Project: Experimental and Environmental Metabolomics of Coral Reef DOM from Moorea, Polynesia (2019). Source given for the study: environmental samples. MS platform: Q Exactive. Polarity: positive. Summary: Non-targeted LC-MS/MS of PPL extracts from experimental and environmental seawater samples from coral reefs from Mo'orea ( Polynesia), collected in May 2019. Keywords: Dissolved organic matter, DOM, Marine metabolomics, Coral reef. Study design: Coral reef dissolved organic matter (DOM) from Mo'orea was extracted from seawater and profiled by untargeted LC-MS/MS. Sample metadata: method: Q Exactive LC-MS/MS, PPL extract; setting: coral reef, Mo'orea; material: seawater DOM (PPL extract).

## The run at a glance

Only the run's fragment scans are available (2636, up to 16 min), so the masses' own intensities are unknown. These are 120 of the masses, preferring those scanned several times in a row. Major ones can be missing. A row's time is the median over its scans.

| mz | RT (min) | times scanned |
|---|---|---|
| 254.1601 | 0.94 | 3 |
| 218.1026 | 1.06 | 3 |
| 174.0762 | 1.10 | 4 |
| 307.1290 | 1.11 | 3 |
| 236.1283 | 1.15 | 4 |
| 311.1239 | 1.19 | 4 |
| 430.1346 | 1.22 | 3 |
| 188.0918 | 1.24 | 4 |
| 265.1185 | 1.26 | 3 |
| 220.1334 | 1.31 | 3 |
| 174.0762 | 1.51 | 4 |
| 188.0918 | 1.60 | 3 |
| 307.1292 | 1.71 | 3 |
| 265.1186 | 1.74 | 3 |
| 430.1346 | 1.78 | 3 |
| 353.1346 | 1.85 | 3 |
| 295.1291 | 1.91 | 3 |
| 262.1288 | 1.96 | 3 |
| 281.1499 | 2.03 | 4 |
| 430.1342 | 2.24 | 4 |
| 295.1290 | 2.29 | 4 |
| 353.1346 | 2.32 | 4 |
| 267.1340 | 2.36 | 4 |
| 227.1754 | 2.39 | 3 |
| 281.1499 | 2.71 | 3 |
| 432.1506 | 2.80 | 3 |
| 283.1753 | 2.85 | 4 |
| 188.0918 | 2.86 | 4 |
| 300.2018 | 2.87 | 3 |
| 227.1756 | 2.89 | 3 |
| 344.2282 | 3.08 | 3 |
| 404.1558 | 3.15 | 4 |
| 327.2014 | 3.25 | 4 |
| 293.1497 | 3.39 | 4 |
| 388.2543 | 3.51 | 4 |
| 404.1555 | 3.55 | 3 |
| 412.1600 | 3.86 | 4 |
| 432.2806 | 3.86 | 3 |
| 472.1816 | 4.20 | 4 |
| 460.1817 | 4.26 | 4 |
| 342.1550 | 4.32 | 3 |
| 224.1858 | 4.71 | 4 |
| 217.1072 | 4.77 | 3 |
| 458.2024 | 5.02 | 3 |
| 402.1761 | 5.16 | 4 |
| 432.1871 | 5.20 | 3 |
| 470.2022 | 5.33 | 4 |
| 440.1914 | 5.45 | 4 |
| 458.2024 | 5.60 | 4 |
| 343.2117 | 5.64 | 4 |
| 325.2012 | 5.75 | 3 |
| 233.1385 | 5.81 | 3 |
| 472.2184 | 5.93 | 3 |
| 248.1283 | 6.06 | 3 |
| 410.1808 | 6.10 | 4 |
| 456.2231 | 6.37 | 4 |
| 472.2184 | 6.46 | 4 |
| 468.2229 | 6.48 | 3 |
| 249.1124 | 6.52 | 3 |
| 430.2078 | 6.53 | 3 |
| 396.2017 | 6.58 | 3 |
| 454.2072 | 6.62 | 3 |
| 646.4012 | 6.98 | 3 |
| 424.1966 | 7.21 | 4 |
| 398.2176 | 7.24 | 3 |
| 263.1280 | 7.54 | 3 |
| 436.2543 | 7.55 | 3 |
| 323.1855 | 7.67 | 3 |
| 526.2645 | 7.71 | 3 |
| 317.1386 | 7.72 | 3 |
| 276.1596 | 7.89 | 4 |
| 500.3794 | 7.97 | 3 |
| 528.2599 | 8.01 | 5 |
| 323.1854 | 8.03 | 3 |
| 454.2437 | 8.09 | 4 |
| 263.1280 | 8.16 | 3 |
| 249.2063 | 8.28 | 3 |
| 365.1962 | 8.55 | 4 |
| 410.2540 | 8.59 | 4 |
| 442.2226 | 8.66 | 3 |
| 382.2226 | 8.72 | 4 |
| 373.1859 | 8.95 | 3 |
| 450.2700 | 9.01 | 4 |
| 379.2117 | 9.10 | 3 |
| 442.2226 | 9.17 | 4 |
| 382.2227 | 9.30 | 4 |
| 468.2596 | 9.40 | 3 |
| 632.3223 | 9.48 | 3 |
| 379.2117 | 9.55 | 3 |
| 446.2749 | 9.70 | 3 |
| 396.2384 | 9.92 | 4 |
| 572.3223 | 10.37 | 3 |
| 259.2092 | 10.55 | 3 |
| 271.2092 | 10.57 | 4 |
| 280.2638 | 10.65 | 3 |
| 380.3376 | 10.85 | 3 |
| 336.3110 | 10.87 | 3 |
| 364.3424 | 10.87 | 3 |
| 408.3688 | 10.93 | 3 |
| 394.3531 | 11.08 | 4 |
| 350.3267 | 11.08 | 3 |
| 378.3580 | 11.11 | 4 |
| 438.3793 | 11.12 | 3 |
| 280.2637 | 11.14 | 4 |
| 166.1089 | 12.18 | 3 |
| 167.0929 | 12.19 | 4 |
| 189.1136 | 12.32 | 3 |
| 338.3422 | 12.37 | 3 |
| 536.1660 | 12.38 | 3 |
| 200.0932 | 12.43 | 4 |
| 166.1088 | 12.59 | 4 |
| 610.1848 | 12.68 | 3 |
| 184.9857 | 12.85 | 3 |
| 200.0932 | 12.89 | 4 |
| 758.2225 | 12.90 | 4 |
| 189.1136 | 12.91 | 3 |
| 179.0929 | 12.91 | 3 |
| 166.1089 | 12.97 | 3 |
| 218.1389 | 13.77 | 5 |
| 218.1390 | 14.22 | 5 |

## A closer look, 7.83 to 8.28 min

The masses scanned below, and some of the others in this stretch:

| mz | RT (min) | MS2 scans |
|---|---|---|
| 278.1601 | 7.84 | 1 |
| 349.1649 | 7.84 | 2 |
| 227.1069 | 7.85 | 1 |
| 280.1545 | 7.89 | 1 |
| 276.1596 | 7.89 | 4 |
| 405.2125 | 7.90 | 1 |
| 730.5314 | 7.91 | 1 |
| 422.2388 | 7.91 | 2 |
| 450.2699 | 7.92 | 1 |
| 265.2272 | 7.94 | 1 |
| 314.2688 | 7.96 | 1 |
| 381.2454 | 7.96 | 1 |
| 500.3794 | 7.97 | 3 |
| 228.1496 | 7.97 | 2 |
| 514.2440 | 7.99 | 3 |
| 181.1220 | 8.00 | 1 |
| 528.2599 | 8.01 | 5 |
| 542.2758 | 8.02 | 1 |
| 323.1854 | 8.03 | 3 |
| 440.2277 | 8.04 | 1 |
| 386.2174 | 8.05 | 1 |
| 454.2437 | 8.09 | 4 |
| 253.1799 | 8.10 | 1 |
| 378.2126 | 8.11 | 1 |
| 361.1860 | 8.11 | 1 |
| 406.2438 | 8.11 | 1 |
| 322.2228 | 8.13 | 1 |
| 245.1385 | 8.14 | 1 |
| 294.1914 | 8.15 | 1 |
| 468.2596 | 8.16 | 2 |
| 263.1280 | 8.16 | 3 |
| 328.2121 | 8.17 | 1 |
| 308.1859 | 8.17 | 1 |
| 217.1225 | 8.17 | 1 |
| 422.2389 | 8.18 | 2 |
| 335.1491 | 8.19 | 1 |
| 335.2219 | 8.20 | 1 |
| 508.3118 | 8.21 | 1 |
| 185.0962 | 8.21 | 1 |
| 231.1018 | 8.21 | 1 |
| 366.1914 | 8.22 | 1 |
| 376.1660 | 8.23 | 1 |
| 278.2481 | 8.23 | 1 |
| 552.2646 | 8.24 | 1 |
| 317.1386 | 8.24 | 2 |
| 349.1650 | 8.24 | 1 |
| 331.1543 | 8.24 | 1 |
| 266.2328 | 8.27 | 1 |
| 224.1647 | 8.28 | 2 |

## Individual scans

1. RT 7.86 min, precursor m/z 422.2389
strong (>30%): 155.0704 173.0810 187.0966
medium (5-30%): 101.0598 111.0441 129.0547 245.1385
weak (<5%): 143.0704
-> C19H36NO9+; most likely C19H32O9 as [M+NH4]+. No structure assigned. Confidence 0.98.
Assigned peaks:
m/z 245.1385 C12H21O5+
m/z 187.0966 C9H15O4+
m/z 173.0810 C8H13O4+
m/z 155.0704 C8H11O3+
m/z 143.0704 C7H11O3+
m/z 129.0547 C6H9O3+
m/z 111.0441 C6H7O2+
m/z 101.0598 C5H9O2+

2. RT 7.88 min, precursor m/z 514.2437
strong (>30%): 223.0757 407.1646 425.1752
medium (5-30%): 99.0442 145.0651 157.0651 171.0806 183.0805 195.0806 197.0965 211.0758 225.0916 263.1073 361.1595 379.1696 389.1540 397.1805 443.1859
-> C28H36NO8+; most likely C28H32O8 as [M+NH4]+. No structure assigned. Confidence 0.90.
Assigned peaks:
m/z 443.1859 C28H27O5+
m/z 425.1752 C28H25O4+
m/z 397.1805 C27H25O3+
m/z 379.1696 C27H23O2+
m/z 263.1073 C18H15O2+
m/z 225.0916 C15H13O2+
m/z 223.0757 C15H11O2+
m/z 211.0758 C14H11O2+
m/z 197.0965 C14H13O+
m/z 195.0806 C14H11O+
m/z 183.0805 C13H11O+
m/z 171.0806 C12H11O+
m/z 157.0651 C11H9O+
m/z 145.0651 C10H9O+
m/z 99.0442 C5H7O2+

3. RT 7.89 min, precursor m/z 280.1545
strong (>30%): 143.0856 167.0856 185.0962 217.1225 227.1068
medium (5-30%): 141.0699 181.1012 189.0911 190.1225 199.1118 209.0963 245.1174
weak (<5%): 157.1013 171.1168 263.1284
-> Level 3: related to the [M+NH4]+ ion of a known compound, C=C1C(=O)OC2C1CCC(C)C1(CCC(=O)O1)C2(C)O, with -H2O (-18.0106 Da). That gives C15H22NO4+. The scaffold is a hypothesis.
Assigned peaks:
m/z 263.1284 C15H19O4+ loss of NH3
m/z 245.1174 C15H17O3+ loss of H2O + NH3
m/z 227.1068 C15H15O2+ loss of 2 H2O + NH3
m/z 217.1225 C14H17O2+ loss of CH5NO2
m/z 209.0963 C15H13O+
m/z 199.1118 C14H15O+
m/z 189.0911 C12H13O2+ loss of C3H9NO2
m/z 185.0962 C13H13O+
m/z 181.1012 C14H13+
m/z 171.1168 C13H15+
m/z 167.0856 C13H11+
m/z 157.1013 C12H13+
m/z 143.0856 C11H11+
m/z 141.0699 C11H9+

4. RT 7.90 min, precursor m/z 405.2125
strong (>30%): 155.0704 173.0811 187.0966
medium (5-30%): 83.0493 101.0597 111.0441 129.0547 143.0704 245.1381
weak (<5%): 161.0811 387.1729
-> Appears at about the same time as scan 1, and together they fit one molecule, C19H32O9, as [M+NH4]+ there and [M+H]+ here. So this ion is probably C19H33O9+.
Assigned peaks:
m/z 245.1381 C12H21O5+
m/z 187.0966 C9H15O4+
m/z 173.0811 C8H13O4+
m/z 161.0811 C7H13O4+
m/z 155.0704 C8H11O3+
m/z 143.0704 C7H11O3+
m/z 129.0547 C6H9O3+
m/z 111.0441 C6H7O2+
m/z 101.0597 C5H9O2+
m/z 83.0493 C5H7O+

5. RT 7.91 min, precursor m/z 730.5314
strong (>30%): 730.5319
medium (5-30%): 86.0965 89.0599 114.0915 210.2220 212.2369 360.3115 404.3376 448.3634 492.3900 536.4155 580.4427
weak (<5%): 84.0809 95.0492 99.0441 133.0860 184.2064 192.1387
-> Ion formula probably C36H76NO13+. Confidence 0.55.
Assigned peaks:
m/z 730.5319 C36H76NO13+ (precursor)
m/z 580.4427 C30H62NO9+
m/z 536.4155 C28H58NO8+
m/z 492.3900 C26H54NO7+
m/z 448.3634 C24H50NO6+
m/z 404.3376 C22H46NO5+
m/z 360.3115 C20H42NO4+
m/z 212.2369 C14H30N+
m/z 210.2220 C14H28N+
m/z 192.1387 C12H18NO+
m/z 184.2064 C12H26N+
m/z 133.0860 C6H13O3+
m/z 114.0915 C6H12NO+
m/z 99.0441 C5H7O2+
m/z 95.0492 C6H7O+
m/z 89.0599 C4H9O2+
m/z 86.0965 C5H12N+
m/z 84.0809 C5H10N+

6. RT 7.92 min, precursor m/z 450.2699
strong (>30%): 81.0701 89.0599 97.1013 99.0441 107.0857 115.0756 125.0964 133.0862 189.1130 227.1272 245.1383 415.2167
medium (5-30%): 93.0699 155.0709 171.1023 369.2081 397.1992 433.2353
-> Ion formula probably C21H40NO9+. Confidence 0.59.
Assigned peaks:
m/z 245.1383 C12H21O5+
m/z 227.1272 C12H19O4+
m/z 189.1130 C9H17O4+
m/z 171.1023 C9H15O3+
m/z 155.0709 C8H11O3+
m/z 133.0862 C6H13O3+
m/z 125.0964 C8H13O+
m/z 115.0756 C6H11O2+
m/z 107.0857 C8H11+
m/z 99.0441 C5H7O2+
m/z 97.1013 C7H13+
m/z 93.0699 C7H9+
m/z 89.0599 C4H9O2+
m/z 81.0701 C6H9+

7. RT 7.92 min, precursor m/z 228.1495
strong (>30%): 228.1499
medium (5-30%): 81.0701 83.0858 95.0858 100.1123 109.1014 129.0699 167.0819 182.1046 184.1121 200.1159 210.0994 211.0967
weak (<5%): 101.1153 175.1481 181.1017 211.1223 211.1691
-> Ion formula C14H18N3+; adduct and structure open. A better scan would help confirm this.

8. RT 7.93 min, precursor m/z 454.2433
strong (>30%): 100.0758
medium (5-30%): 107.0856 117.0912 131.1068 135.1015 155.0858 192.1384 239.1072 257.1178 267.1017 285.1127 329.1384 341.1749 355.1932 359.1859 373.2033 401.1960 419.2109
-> Ion formula C23H36NO8+; adduct and structure open. Confidence 0.91.
Assigned peaks:
m/z 401.1960 C23H29O6+ loss of 2 H2O + NH3
m/z 359.1859 C21H27O5+
m/z 341.1749 C21H25O4+
m/z 239.1072 C16H15O2+
m/z 192.1384 C12H18NO+
m/z 155.0858 C12H11+
m/z 135.1015 C6H15O3+
m/z 131.1068 C7H15O2+
m/z 117.0912 C6H13O2+
m/z 107.0856 C8H11+

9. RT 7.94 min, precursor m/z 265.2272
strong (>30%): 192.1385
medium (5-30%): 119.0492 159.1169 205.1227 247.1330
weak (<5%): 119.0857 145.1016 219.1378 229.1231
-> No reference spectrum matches. Candidate ion formulas, none certain: C16H29N2O+ 0.24.

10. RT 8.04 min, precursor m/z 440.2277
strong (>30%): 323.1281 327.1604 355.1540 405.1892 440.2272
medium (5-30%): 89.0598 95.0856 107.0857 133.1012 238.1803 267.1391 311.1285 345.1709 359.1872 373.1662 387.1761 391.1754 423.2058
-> Ion formula C22H34NO8+; adduct and structure open. Confidence 1.00.
Assigned peaks:
m/z 440.2272 C22H34NO8+ (precursor)
m/z 391.1754 C21H27O7+
m/z 373.1662 C21H25O6+
m/z 355.1540 C21H23O5+
m/z 345.1709 C20H25O5+
m/z 327.1604 C20H23O4+
m/z 323.1281 C20H19O4+
m/z 311.1285 C19H19O4+
m/z 238.1803 C14H24NO2+
m/z 133.1012 C10H13+
m/z 107.0857 C8H11+
m/z 95.0856 C7H11+
m/z 89.0598 C4H9O2+

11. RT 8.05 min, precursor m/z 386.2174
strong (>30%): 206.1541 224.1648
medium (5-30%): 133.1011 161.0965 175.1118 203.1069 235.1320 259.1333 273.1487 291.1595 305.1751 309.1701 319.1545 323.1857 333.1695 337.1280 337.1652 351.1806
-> Ion formula C19H32NO7+; adduct and structure open. Confidence 0.99.
Assigned peaks:
m/z 351.1806 C19H27O6+ loss of H2O + NH3
m/z 337.1652 C18H25O6+
m/z 333.1695 C19H25O5+ loss of 2 H2O + NH3
m/z 323.1857 C18H27O5+ loss of CH5NO2
m/z 319.1545 C18H23O5+
m/z 309.1701 C17H25O5+ loss of C2H7NO2
m/z 305.1751 C18H25O4+
m/z 291.1595 C17H23O4+
m/z 273.1487 C17H21O3+
m/z 259.1333 C16H19O3+
m/z 224.1648 C13H22NO2+
m/z 206.1541 C13H20NO+
m/z 203.1069 C13H15O2+
m/z 175.1118 C12H15O+
m/z 161.0965 C11H13O+
m/z 133.1011 C10H13+

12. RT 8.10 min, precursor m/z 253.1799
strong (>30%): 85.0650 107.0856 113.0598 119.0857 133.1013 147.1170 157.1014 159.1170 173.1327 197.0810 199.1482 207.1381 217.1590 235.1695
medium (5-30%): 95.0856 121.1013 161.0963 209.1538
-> C15H25O3+; most likely C15H24O3 as [M+H]+. No structure assigned. Confidence 0.82.
Assigned peaks:
m/z 235.1695 C15H23O2+ loss of H2O
m/z 217.1590 C15H21O+ loss of 2 H2O
m/z 209.1538 C13H21O2+ loss of C2H4O
m/z 207.1381 C13H19O2+ loss of C2H6O
m/z 199.1482 C15H19+ loss of 3 H2O
m/z 173.1327 C13H17+
m/z 159.1170 C12H15+
m/z 157.1014 C12H13+
m/z 147.1170 C11H15+
m/z 133.1013 C10H13+
m/z 121.1013 C9H13+
m/z 119.0857 C9H11+
m/z 113.0598 C6H9O2+
m/z 107.0856 C8H11+
m/z 95.0856 C7H11+
m/z 85.0650 C5H9O+

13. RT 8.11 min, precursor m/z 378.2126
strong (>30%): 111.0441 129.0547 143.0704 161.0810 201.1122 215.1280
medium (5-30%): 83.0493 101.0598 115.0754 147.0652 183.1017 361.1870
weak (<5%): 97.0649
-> C17H32NO8+; most likely C17H28O8 as [M+NH4]+. No structure assigned. Confidence 1.00. Class: Carboxylic acids and derivatives.
Candidates for C17H28O8 [M+NH4]+, with the chance of each:
COC(=O)CCCCC(=O)OCCCCOC(=O)CCCCC(=O)O (in silico) (7%)
O=C(O)CCCCCC(=O)OCCCCOC(=O)CCCCC(=O)O (in silico) (4%)
not listed (89%)
Assigned peaks:
m/z 361.1870 C17H29O8+ loss of NH3
m/z 215.1280 C11H19O4+
m/z 201.1122 C10H17O4+
m/z 183.1017 C10H15O3+
m/z 161.0810 C7H13O4+
m/z 147.0652 C6H11O4+
m/z 143.0704 C7H11O3+
m/z 129.0547 C6H9O3+
m/z 115.0754 C6H11O2+
m/z 111.0441 C6H7O2+
m/z 101.0598 C5H9O2+
m/z 97.0649 C6H9O+
m/z 83.0493 C5H7O+

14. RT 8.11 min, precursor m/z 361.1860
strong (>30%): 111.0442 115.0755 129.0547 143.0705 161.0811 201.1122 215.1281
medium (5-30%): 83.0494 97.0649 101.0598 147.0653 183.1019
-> Elutes with scan 13, and together they fit one molecule, C17H28O8, as [M+NH4]+ there and [M+H]+ here. That would make the ion C17H29O8+.
Assigned peaks:
m/z 215.1281 C11H19O4+
m/z 201.1122 C10H17O4+
m/z 183.1019 C10H15O3+
m/z 161.0811 C7H13O4+
m/z 147.0653 C6H11O4+
m/z 143.0705 C7H11O3+
m/z 129.0547 C6H9O3+
m/z 115.0755 C6H11O2+
m/z 111.0442 C6H7O2+
m/z 101.0598 C5H9O2+
m/z 97.0649 C6H9O+
m/z 83.0494 C5H7O+

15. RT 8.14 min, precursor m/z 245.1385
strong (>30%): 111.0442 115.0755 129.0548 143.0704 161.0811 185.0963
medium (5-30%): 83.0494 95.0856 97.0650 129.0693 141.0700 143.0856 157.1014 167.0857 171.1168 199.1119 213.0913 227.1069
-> Ion formula C12H21O5+; adduct and structure open. Confidence 1.00.
Assigned peaks:
m/z 161.0811 C7H13O4+ loss of C5H8O
m/z 143.0856 C11H11+
m/z 143.0704 C7H11O3+
m/z 141.0700 C11H9+
m/z 129.0693 C10H9+
m/z 129.0548 C6H9O3+
m/z 115.0755 C6H11O2+
m/z 111.0442 C6H7O2+
m/z 97.0650 C6H9O+
m/z 95.0856 C7H11+
m/z 83.0494 C5H7O+

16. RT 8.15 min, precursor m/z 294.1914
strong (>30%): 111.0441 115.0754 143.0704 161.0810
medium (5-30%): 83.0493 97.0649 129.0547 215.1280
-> C13H28NO6+; most likely C13H24O6 as [M+NH4]+. No structure assigned. Confidence 0.99.
Assigned peaks:
m/z 215.1280 C11H19O4+
m/z 161.0810 C7H13O4+
m/z 143.0704 C7H11O3+
m/z 129.0547 C6H9O3+
m/z 115.0754 C6H11O2+
m/z 111.0441 C6H7O2+
m/z 97.0649 C6H9O+
m/z 83.0493 C5H7O+

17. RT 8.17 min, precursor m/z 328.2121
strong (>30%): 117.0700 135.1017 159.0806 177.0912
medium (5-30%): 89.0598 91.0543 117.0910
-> Ion formula C17H30NO5+; adduct and structure open. Confidence 0.99.
Assigned peaks:
m/z 177.0912 C11H13O2+
m/z 159.0806 C11H11O+
m/z 135.1017 C6H15O3+
m/z 117.0910 C6H13O2+
m/z 117.0700 C9H9+
m/z 91.0543 C7H7+

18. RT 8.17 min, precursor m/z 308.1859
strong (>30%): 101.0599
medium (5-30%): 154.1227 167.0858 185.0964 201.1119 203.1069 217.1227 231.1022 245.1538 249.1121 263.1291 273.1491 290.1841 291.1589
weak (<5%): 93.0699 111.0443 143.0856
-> C17H26NO4+; most likely C17H22O4 as [M+NH4]+. No structure assigned. Confidence 0.94.
Assigned peaks:
m/z 291.1589 C17H23O4+ loss of NH3
m/z 273.1491 C17H21O3+ loss of H2O + NH3
m/z 249.1121 C14H17O4+ loss of C3H9N
m/z 245.1538 C16H21O2+ loss of CH5NO2
m/z 231.1022 C14H15O3+
m/z 217.1227 C14H17O2+ loss of C3H9NO2
m/z 203.1069 C13H15O2+
m/z 201.1119 C10H17O4+
m/z 167.0858 C13H11+
m/z 154.1227 C9H16NO+
m/z 143.0856 C11H11+
m/z 111.0443 C6H7O2+
m/z 101.0599 C5H9O2+
m/z 93.0699 C7H9+

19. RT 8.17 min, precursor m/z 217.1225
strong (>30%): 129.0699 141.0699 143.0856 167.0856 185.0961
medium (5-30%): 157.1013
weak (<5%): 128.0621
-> Ion formula C14H17O2+; adduct and structure open. Confidence 1.00.
Assigned peaks:
m/z 185.0961 C13H13O+ loss of CH4O
m/z 167.0856 C13H11+
m/z 157.1013 C12H13+ loss of C2H4O2
m/z 143.0856 C11H11+ loss of C3H6O2
m/z 141.0699 C11H9+ loss of C3H8O2
m/z 129.0699 C10H9+ loss of C4H8O2

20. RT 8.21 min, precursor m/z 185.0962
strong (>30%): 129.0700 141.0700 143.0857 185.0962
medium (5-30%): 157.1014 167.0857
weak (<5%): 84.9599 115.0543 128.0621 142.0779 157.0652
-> Ion formula C13H13O+; adduct and structure open. Confidence 1.00.
Assigned peaks:
m/z 185.0962 C13H13O+ (precursor)
m/z 167.0857 C13H11+ loss of H2O
m/z 157.1014 C12H13+ loss of CO
m/z 157.0652 C11H9O+ loss of C2H4
m/z 143.0857 C11H11+ loss of C2H2O
m/z 141.0700 C11H9+ loss of C2H4O
m/z 129.0700 C10H9+ loss of C3H4O
m/z 115.0543 C9H7+ loss of C4H6O

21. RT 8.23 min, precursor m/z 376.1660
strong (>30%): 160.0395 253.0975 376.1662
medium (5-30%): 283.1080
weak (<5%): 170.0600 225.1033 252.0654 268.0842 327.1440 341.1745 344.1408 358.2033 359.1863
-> C22H22N3O3+; most likely C22H21N3O3 as [M+H]+. No structure assigned. Confidence 0.71.
Assigned peaks:
m/z 376.1662 C22H22N3O3+ (precursor)
m/z 344.1408 C21H18N3O2+ loss of CH4O
m/z 283.1080 C16H15N2O3+ loss of C6H7N
m/z 253.0975 C15H13N2O2+
m/z 252.0654 C15H10NO3+
m/z 225.1033 C14H13N2O+
m/z 170.0600 C11H8NO+
m/z 160.0395 C9H6NO2+

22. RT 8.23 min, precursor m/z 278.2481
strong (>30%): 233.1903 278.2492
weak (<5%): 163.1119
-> Ion formula C18H32NO+; adduct and structure open. Confidence 1.00. Class: Benzene and substituted derivatives.
Assigned peaks:
m/z 278.2492 C18H32NO+ (precursor)
m/z 233.1903 C16H25O+ loss of C2H7N
m/z 163.1119 C11H15O+

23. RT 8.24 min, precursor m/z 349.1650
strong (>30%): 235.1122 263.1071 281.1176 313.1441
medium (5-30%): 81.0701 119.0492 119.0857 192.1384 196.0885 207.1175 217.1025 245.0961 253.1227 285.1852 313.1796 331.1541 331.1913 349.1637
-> C19H25O6+; most likely C19H24O6 as [M+H]+. No structure assigned. Confidence 0.83.
Assigned peaks:
m/z 349.1637 C19H25O6+ (precursor)
m/z 331.1541 C19H23O5+ loss of H2O
m/z 313.1441 C19H21O4+ loss of 2 H2O
m/z 281.1176 C18H17O3+
m/z 263.1071 C18H15O2+
m/z 253.1227 C17H17O2+
m/z 245.0961 C18H13O+
m/z 235.1122 C17H15O+
m/z 207.1175 C16H15+
m/z 119.0857 C9H11+
m/z 119.0492 C8H7O+
m/z 81.0701 C6H9+

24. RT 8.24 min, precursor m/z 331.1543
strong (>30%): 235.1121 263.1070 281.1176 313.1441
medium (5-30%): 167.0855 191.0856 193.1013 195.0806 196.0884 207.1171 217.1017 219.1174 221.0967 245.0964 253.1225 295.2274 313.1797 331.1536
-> Elutes with scan 23, and together they fit one molecule, C19H24O6, as [M+H]+ there and [M+H-H2O]+ here. The ion is then C19H23O5+.
Assigned peaks:
m/z 331.1536 C19H23O5+ (precursor)
m/z 313.1441 C19H21O4+ loss of H2O
m/z 281.1176 C18H17O3+
m/z 263.1070 C18H15O2+
m/z 253.1225 C17H17O2+ loss of C2H6O3
m/z 245.0964 C18H13O+
m/z 235.1121 C17H15O+
m/z 221.0967 C16H13O+
m/z 219.1174 C17H15+
m/z 217.1017 C17H13+
m/z 207.1171 C16H15+
m/z 195.0806 C14H11O+
m/z 193.1013 C15H13+
m/z 167.0855 C13H11+

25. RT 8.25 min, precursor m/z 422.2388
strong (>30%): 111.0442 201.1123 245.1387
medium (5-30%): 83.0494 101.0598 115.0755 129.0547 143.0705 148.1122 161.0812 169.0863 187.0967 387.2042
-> C19H36NO9+; most likely C19H32O9 as [M+NH4]+. No structure assigned. Confidence 0.98.
Assigned peaks:
m/z 245.1387 C12H21O5+
m/z 201.1123 C10H17O4+
m/z 187.0967 C9H15O4+
m/z 169.0863 C9H13O3+
m/z 161.0812 C7H13O4+
m/z 143.0705 C7H11O3+
m/z 129.0547 C6H9O3+
m/z 115.0755 C6H11O2+
m/z 111.0442 C6H7O2+
m/z 101.0598 C5H9O2+
m/z 83.0494 C5H7O+

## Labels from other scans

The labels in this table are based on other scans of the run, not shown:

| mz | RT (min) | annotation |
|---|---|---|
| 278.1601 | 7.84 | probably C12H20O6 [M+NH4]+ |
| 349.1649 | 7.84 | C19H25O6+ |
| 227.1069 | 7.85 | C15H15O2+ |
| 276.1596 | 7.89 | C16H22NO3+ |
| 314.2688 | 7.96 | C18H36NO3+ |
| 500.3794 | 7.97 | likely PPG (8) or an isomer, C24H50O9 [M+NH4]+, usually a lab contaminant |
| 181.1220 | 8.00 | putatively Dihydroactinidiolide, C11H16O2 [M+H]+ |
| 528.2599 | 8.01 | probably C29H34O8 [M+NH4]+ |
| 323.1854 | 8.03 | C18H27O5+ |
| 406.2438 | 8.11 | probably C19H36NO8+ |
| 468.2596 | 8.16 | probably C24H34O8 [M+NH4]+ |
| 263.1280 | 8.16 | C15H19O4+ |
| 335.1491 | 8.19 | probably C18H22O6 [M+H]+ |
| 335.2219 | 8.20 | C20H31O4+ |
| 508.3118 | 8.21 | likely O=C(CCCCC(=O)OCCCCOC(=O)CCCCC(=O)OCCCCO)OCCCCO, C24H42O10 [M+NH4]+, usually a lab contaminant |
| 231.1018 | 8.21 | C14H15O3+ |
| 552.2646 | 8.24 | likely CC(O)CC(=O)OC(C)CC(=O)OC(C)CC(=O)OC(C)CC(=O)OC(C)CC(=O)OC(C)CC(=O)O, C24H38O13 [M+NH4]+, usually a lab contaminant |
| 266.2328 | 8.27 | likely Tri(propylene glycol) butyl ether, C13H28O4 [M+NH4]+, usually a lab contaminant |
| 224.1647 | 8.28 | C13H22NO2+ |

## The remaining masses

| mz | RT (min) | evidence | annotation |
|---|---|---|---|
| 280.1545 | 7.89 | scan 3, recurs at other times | C15H22NO4+ (perhaps background, or a peak's tail) |
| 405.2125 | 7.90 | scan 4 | probably C19H32O9 [M+H]+ |
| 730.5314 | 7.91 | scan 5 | tentatively C36H76NO13+ |
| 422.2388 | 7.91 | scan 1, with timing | probably [M+NH4]+ of the molecule that gives 405.2125 (C19H32O9) |
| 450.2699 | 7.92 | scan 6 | tentatively C21H40NO9+ |
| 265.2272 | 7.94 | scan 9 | unknown |
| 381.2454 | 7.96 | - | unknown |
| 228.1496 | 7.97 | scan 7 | probably C14H18N3+ |
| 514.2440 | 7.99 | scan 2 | probably C28H32O8 [M+NH4]+ |
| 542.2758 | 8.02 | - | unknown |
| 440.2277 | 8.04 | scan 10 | C22H34NO8+ |
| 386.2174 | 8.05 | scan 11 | C19H32NO7+ |
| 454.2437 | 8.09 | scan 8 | C23H36NO8+ |
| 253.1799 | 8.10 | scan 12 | probably C15H24O3 [M+H]+ |
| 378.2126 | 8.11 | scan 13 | probably C17H28O8 [M+NH4]+ |
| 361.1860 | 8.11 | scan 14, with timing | probably [M+H]+ of the molecule that gives 378.2126 (C17H28O8) |
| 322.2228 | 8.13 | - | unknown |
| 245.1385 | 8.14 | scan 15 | C12H21O5+ |
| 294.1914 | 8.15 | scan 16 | probably C13H24O6 [M+NH4]+ |
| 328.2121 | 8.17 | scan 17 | C17H30NO5+ |
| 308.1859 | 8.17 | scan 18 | probably C17H22O4 [M+NH4]+ |
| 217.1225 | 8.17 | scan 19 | C14H17O2+ |
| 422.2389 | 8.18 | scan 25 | probably C19H32O9 [M+NH4]+ |
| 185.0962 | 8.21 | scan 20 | C13H13O+ |
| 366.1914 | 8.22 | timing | probably [M+NH4]+ of the molecule that gives 349.1650 (C19H24O6) |
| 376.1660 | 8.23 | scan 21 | probably C22H21N3O3 [M+H]+ |
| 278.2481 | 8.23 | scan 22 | C18H32NO+ |
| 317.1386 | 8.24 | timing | probably [M+H-H2O]+ of the molecule that gives 335.1491 (C18H22O6) |
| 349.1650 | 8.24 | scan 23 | probably C19H24O6 [M+H]+ |
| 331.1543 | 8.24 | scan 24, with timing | probably [M+H-H2O]+ of the molecule that gives 349.1650 (C19H24O6) |

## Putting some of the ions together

- At 7.90 min, 2 masses probably come from one molecule, C19H32O9: 405.2125 [M+H]+ and 422.2388 [M+NH4]+.
- At 8.11 min, 2 masses probably come from one molecule, C17H28O8: 378.2126 [M+NH4]+ and 361.1860 [M+H]+.
- At 8.19 min, 2 masses probably come from one molecule, C18H22O6: 335.1491 [M+H]+ and 317.1386 [M+H-H2O]+.
- At 8.24 min, 3 masses probably come from one molecule, C19H24O6: 349.1650 [M+H]+, 366.1914 [M+NH4]+ and 331.1543 [M+H-H2O]+.